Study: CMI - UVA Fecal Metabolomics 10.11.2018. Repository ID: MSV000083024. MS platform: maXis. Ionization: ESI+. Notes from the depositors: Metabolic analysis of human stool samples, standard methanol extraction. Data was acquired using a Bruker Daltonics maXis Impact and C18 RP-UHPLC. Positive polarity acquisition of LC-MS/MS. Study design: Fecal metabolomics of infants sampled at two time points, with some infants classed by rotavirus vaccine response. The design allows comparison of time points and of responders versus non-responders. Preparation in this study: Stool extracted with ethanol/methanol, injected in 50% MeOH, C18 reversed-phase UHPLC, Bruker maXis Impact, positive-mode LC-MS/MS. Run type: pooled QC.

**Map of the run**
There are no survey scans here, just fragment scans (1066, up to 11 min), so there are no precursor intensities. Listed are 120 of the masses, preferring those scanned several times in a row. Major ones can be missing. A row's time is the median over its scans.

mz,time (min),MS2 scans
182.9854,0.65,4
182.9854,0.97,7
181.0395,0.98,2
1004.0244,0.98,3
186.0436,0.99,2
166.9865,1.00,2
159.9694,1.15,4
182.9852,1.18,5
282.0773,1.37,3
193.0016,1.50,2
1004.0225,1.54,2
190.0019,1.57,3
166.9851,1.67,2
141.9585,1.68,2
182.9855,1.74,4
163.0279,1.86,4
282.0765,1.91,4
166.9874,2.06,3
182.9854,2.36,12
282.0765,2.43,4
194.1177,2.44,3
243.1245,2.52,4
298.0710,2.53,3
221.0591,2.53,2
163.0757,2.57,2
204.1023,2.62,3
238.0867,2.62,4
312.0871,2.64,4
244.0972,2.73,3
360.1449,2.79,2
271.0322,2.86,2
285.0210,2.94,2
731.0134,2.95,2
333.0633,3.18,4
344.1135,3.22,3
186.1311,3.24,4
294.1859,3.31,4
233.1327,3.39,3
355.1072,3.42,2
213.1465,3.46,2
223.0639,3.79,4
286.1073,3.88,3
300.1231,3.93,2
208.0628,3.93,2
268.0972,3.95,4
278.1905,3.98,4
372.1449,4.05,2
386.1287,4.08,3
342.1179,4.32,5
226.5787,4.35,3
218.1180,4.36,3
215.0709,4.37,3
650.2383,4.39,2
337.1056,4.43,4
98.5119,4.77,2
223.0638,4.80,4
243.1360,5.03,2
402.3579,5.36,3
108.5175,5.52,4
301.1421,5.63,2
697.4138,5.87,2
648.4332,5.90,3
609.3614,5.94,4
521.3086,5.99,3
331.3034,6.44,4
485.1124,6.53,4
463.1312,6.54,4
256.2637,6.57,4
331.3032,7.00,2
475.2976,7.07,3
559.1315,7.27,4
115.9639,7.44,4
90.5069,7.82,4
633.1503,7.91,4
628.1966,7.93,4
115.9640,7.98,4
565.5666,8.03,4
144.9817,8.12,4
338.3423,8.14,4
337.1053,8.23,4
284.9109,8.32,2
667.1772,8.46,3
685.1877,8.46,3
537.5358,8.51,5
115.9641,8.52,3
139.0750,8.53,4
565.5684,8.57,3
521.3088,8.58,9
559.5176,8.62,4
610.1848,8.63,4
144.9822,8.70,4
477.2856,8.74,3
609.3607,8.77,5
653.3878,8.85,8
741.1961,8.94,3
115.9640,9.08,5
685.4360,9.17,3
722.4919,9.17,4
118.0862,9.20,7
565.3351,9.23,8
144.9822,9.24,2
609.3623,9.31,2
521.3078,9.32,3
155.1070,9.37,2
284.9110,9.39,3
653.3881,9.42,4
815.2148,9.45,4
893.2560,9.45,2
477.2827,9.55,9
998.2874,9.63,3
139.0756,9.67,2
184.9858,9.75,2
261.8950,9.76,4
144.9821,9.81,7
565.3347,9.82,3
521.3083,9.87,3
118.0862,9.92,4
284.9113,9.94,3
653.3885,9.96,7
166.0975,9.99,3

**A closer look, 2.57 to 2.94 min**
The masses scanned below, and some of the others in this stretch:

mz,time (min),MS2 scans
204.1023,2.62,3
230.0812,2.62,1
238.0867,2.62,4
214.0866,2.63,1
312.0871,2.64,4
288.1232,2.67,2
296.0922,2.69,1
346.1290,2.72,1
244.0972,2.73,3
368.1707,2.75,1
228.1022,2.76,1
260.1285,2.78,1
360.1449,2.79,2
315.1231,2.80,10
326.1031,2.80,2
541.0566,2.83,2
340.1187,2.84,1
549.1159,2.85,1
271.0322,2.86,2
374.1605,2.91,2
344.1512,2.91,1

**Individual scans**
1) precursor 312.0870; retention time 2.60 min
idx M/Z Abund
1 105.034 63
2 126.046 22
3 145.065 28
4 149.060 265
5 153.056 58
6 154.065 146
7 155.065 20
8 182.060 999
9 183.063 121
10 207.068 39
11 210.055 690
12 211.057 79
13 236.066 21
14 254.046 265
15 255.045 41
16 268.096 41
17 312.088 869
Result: Best ion formula, uncertain: C17H14NO5+. This scan alone may not settle the call.
Fragment ions: 312.088: C17H14NO5+ (precursor); 268.096: C16H14NO3+ loss of CO2; 254.046: C14H8NO4+ loss of C3H6O; 210.055: C13H8NO2+; 182.060: C12H8NO+; 154.065: C11H8N+; 153.056: C8H9O3+; 149.060: C9H9O2+; 105.034: C7H5O+

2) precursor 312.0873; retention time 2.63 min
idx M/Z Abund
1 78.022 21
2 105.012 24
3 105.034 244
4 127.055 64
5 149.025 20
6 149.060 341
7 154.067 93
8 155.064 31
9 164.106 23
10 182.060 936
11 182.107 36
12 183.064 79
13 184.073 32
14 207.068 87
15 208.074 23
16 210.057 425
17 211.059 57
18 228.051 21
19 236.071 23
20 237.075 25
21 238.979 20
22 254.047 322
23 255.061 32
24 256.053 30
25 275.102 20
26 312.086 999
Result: Best ion formula, uncertain: C17H14NO5+. This scan alone may not settle the call.
Fragment ions: 312.086: C17H14NO5+ (precursor); 254.047: C14H8NO4+ loss of C3H6O; 210.057: C13H8NO2+; 182.060: C12H8NO+; 154.067: C11H8N+; 149.060: C9H9O2+; 127.055: C10H7+; 105.034: C7H5O+

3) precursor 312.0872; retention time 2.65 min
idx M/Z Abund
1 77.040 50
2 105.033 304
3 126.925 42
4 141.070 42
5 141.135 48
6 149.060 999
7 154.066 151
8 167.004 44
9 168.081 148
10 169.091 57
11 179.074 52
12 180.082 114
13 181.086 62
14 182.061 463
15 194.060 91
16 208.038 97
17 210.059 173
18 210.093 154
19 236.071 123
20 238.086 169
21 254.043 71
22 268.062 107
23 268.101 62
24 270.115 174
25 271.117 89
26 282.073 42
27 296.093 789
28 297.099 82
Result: Best ion formula, uncertain: C17H14NO5+.
Fragment ions: 268.062: C15H10NO4+ loss of C2H4O; 238.086: C15H12NO2+ loss of C2H2O3; 236.071: C15H10NO2+ loss of C2H4O3; 210.093: C14H12NO+; 194.060: C13H8NO+; 182.061: C12H8NO+; 180.082: C13H10N+; 168.081: C12H10N+; 154.066: C11H8N+; 149.060: C9H9O2+; 141.070: C11H9+; 105.033: C7H5O+

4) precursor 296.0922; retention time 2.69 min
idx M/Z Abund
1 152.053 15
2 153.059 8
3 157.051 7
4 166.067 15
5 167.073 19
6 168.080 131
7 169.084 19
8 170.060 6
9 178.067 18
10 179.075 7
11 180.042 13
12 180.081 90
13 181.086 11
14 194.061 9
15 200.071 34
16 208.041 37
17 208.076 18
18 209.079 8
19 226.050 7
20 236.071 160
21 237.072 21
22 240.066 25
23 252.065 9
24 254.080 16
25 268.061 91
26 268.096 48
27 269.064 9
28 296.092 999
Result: Best ion formula, uncertain: C17H14NO4+.
Fragment ions: 296.092: C17H14NO4+ (precursor); 268.096: C16H14NO3+ loss of CO; 268.061: C15H10NO4+ loss of C2H4; 254.080: C15H12NO3+ loss of C2H2O; 252.065: C15H10NO3+ loss of C2H4O; 240.066: C14H10NO3+ loss of C3H4O; 236.071: C15H10NO2+ loss of C2H4O2; 226.050: C13H8NO3+ loss of C4H6O; 208.076: C14H10NO+ loss of C3H4O3; 200.071: C12H10NO2+ loss of C5H4O2; 194.061: C13H8NO+; 180.081: C13H10N+; 168.080: C12H10N+; 167.073: C12H9N+•; 166.067: C12H8N+

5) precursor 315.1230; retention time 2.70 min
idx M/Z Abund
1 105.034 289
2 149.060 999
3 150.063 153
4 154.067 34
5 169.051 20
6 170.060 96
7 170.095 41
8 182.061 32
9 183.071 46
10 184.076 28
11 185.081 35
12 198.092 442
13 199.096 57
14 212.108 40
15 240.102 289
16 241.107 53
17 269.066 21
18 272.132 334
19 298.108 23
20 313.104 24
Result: [M+H]+ of C18H18O5, probably Diethylene glycol dibenzoate, O=C(OCCOCCOC(=O)c1ccccc1)c1ccccc1.
Chance of each structure for C18H18O5 [M+H]+: Diethylene glycol dibenzoate, O=C(OCCOCCOC(=O)c1ccccc1)c1ccccc1: 80%; other: 20%
Fragment ions: 149.060: C9H9O2+ (*CCOC(=O)c1ccccc1); 105.034: C7H5O+ benzoyl

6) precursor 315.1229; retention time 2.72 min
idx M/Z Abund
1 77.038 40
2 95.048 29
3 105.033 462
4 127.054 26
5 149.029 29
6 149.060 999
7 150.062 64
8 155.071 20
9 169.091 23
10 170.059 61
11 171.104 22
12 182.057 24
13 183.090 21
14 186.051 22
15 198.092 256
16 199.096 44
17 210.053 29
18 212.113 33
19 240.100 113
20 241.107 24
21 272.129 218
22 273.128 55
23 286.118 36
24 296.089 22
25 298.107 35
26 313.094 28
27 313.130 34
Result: Tentatively Diethylene glycol dibenzoate, O=C(OCCOCCOC(=O)c1ccccc1)c1ccccc1 (C18H18O5, [M+H]+).
Chance of each structure for C18H18O5 [M+H]+: Diethylene glycol dibenzoate, O=C(OCCOCCOC(=O)c1ccccc1)c1ccccc1: 63%; other: 37%
Fragment ions: 240.100: C12H16O5+•; 149.060: C9H9O2+; 105.033: C7H5O+

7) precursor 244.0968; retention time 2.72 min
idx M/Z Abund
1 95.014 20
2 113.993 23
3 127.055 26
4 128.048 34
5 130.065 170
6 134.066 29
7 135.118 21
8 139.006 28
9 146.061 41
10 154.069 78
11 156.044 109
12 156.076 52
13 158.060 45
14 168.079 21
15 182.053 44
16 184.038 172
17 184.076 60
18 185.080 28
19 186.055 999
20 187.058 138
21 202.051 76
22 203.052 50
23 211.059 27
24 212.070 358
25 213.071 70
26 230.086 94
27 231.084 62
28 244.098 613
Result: The ion is C14H14NO3+.
Fragment ions: 244.098: C14H14NO3+ (precursor); 212.070: C13H10NO2+ loss of CH4O; 202.051: C11H8NO3+ loss of C3H6; 186.055: C11H8NO2+ loss of C3H6O; 184.076: C12H10NO+ loss of C2H4O2; 158.060: C10H8NO+ loss of C4H6O2; 156.044: C10H6NO+ loss of C4H8O2; 146.061: C9H8NO+ loss of C5H6O2; 130.065: C9H8N+

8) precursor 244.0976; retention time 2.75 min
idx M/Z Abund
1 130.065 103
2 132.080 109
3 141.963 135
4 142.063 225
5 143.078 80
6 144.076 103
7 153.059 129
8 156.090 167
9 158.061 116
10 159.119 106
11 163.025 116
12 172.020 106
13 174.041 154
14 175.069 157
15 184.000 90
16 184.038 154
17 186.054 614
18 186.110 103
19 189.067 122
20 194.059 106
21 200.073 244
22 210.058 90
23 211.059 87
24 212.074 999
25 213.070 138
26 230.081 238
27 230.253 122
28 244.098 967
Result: Best ion formula, uncertain: C14H14NO3+.

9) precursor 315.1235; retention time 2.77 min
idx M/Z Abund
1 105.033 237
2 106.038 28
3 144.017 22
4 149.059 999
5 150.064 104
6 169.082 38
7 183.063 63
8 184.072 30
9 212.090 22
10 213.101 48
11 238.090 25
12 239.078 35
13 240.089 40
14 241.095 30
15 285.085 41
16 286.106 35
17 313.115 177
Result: [M+H]+ of C18H18O5, probably Diethylene glycol dibenzoate, O=C(OCCOCCOC(=O)c1ccccc1)c1ccccc1. This scan alone may not settle the call.
Chance of each structure for C18H18O5 [M+H]+: Diethylene glycol dibenzoate, O=C(OCCOCCOC(=O)c1ccccc1)c1ccccc1: 72%; other: 28%
Fragment ions: 149.059: C9H9O2+ (*CCOC(=O)c1ccccc1); 105.033: C7H5O+ benzoyl

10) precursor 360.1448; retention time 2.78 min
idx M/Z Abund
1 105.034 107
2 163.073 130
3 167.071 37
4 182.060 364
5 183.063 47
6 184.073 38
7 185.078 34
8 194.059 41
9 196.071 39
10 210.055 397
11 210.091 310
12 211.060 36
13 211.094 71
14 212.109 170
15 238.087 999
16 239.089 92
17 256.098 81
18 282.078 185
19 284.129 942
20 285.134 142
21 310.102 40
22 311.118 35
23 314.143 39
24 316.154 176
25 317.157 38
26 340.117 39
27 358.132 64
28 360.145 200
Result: Likely formula C19H21NO6 ([M+H]+, ion C19H22NO6+).
Fragment ions: 360.145: C19H22NO6+ (precursor); 316.154: C18H22NO4+ loss of CO2; 284.129: C17H18NO3+ loss of C2H4O3; 282.078: C16H12NO4+; 256.098: C15H14NO3+; 238.087: C15H12NO2+; 212.109: C14H14NO+; 210.091: C14H12NO+; 210.055: C13H8NO2+; 194.059: C13H8NO+; 182.060: C12H8NO+; 105.034: C7H5O+

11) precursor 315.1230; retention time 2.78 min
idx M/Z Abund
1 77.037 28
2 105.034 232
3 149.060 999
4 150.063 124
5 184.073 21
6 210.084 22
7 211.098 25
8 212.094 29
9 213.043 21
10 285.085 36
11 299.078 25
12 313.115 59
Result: [M+H]+ of C18H18O5, probably Diethylene glycol dibenzoate, O=C(OCCOCCOC(=O)c1ccccc1)c1ccccc1. This scan alone may not settle the call.
Chance of each structure for C18H18O5 [M+H]+: Diethylene glycol dibenzoate, O=C(OCCOCCOC(=O)c1ccccc1)c1ccccc1: 73%; other: 27%
Fragment ions: 149.060: C9H9O2+ (*CCOC(=O)c1ccccc1); 105.034: C7H5O+ benzoyl

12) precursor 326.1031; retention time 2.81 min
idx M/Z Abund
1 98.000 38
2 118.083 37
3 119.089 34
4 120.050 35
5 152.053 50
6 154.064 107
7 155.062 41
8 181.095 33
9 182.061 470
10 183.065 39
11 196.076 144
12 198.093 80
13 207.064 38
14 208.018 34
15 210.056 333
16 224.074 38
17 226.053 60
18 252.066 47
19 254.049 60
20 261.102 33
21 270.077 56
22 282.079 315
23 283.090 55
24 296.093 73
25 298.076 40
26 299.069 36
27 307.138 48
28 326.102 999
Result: Likely formula C18H15NO5 ([M+H]+, ion C18H16NO5+).
Chance of each structure for C18H15NO5 [M+H]+: ethyl 4-[2-(furan-2-yl)indolizin-3-yl]-2,4-dioxobutanoate, CCOC(=O)C(=O)CC(=O)c1c(-c2ccco2)cc2ccccn12: 38%; 1,5-diacetyl-3-[furan-3-yl(methoxy)methylidene]indol-2-one, COC(=C1C(=O)N(C(C)=O)c2ccc(C(C)=O)cc21)c1ccoc1: 7%; other: 55%
Fragment ions: 326.102: C18H16NO5+ (precursor); 296.093: C17H14NO4+ loss of CH2O; 270.077: C15H12NO4+ loss of C3H4O; 252.066: C15H10NO3+ loss of C3H6O2; 210.056: C13H8NO2+; 207.064: C11H11O4+; 198.093: C13H12NO+; 196.076: C13H10NO+; 182.061: C12H8NO+; 154.064: C8H10O3+•

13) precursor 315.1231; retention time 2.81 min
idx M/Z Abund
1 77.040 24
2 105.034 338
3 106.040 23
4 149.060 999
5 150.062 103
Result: Likely formula C18H18O5 ([M+H]+, ion C18H19O5+). This scan alone may not settle the call.
Chance of each structure for C18H18O5 [M+H]+: Diethylene glycol dibenzoate, O=C(OCCOCCOC(=O)c1ccccc1)c1ccccc1: 40%; other: 60%
Fragment ions: 149.060: C9H9O2+; 105.034: C7H5O+

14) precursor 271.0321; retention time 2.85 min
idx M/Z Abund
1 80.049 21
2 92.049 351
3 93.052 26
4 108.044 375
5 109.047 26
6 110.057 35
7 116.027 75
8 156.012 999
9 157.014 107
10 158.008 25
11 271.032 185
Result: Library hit: sulfamethizole; C9H10N4O2S2; [M+H]+; Cc1nnc(NS(=O)(=O)c2ccc(N)cc2)s1.
Fragment ions: 271.032: C9H11N4O2S2+ (precursor); 156.012: C6H6NO2S+ (*S(=O)(=O)c1ccc(N)cc1); 116.027: C3H6N3S+; 108.044: C6H6NO+; 92.049: C6H6N+ (*c1ccc(N)cc1); 80.049: C5H6N+

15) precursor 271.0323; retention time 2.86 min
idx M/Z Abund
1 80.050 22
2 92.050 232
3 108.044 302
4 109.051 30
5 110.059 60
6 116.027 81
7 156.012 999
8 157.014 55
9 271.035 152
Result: Putatively sulfamethizole (C9H10N4O2S2, [M+H]+): Cc1nnc(NS(=O)(=O)c2ccc(N)cc2)s1.
Fragment ions: 271.035: C9H11N4O2S2+ (precursor); 156.012: C6H6NO2S+ (*S(=O)(=O)c1ccc(N)cc1); 116.027: C3H6N3S+; 110.059: C6H8NO+; 108.044: C6H6NO+; 92.050: C6H6N+ (*c1ccc(N)cc1)

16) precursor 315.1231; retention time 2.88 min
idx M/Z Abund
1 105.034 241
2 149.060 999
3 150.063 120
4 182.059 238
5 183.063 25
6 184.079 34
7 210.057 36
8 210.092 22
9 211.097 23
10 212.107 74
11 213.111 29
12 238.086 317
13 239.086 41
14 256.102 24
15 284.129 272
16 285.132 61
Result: [M+H]+ of C18H18O5, probably Diethylene glycol dibenzoate, O=C(OCCOCCOC(=O)c1ccccc1)c1ccccc1.
Chance of each structure for C18H18O5 [M+H]+: Diethylene glycol dibenzoate, O=C(OCCOCCOC(=O)c1ccccc1)c1ccccc1: 80%; other: 20%
Fragment ions: 149.060: C9H9O2+ (*CCOC(=O)c1ccccc1); 105.034: C7H5O+ benzoyl

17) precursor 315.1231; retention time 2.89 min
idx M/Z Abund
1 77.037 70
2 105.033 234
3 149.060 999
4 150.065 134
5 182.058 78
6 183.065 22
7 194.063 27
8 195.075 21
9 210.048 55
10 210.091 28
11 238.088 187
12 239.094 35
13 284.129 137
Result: [M+H]+ of C18H18O5, probably Diethylene glycol dibenzoate, O=C(OCCOCCOC(=O)c1ccccc1)c1ccccc1. This scan alone may not settle the call.
Chance of each structure for C18H18O5 [M+H]+: Diethylene glycol dibenzoate, O=C(OCCOCCOC(=O)c1ccccc1)c1ccccc1: 74%; other: 26%
Fragment ions: 149.060: C9H9O2+ (*CCOC(=O)c1ccccc1); 105.033: C7H5O+ benzoyl

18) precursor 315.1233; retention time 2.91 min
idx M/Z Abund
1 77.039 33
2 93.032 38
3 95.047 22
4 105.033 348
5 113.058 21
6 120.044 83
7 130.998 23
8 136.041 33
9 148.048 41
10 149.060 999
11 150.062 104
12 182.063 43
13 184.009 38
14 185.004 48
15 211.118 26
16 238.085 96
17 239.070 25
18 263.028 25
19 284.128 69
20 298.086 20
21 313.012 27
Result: [M+H]+ of C18H18O5, probably Diethylene glycol dibenzoate, O=C(OCCOCCOC(=O)c1ccccc1)c1ccccc1. This scan alone may not settle the call.
Chance of each structure for C18H18O5 [M+H]+: Diethylene glycol dibenzoate, O=C(OCCOCCOC(=O)c1ccccc1)c1ccccc1: 74%; other: 26%
Fragment ions: 149.060: C9H9O2+ (*CCOC(=O)c1ccccc1); 105.033: C7H5O+ benzoyl

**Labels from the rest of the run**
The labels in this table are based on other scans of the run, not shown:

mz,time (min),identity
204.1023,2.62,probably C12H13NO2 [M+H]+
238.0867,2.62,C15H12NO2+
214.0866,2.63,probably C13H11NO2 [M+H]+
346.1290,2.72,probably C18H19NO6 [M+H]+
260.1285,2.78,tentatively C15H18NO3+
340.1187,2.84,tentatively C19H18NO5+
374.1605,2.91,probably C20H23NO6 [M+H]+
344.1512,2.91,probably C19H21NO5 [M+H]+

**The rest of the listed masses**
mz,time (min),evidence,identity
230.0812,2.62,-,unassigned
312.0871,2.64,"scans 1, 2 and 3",tentatively C17H14NO5+
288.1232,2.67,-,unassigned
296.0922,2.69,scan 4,tentatively C17H14NO4+
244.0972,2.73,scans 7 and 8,C14H14NO3+
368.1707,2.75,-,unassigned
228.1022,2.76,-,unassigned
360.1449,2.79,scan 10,probably C19H21NO6 [M+H]+
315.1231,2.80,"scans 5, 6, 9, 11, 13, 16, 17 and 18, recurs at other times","likely Diethylene glycol dibenzoate, C18H18O5 [M+H]+, usually a lab contaminant (perhaps background, or a peak's tail)"
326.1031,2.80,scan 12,probably C18H15NO5 [M+H]+
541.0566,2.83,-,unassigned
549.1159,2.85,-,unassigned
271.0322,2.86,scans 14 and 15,"putatively sulfamethizole, C9H10N4O2S2 [M+H]+, often an added standard"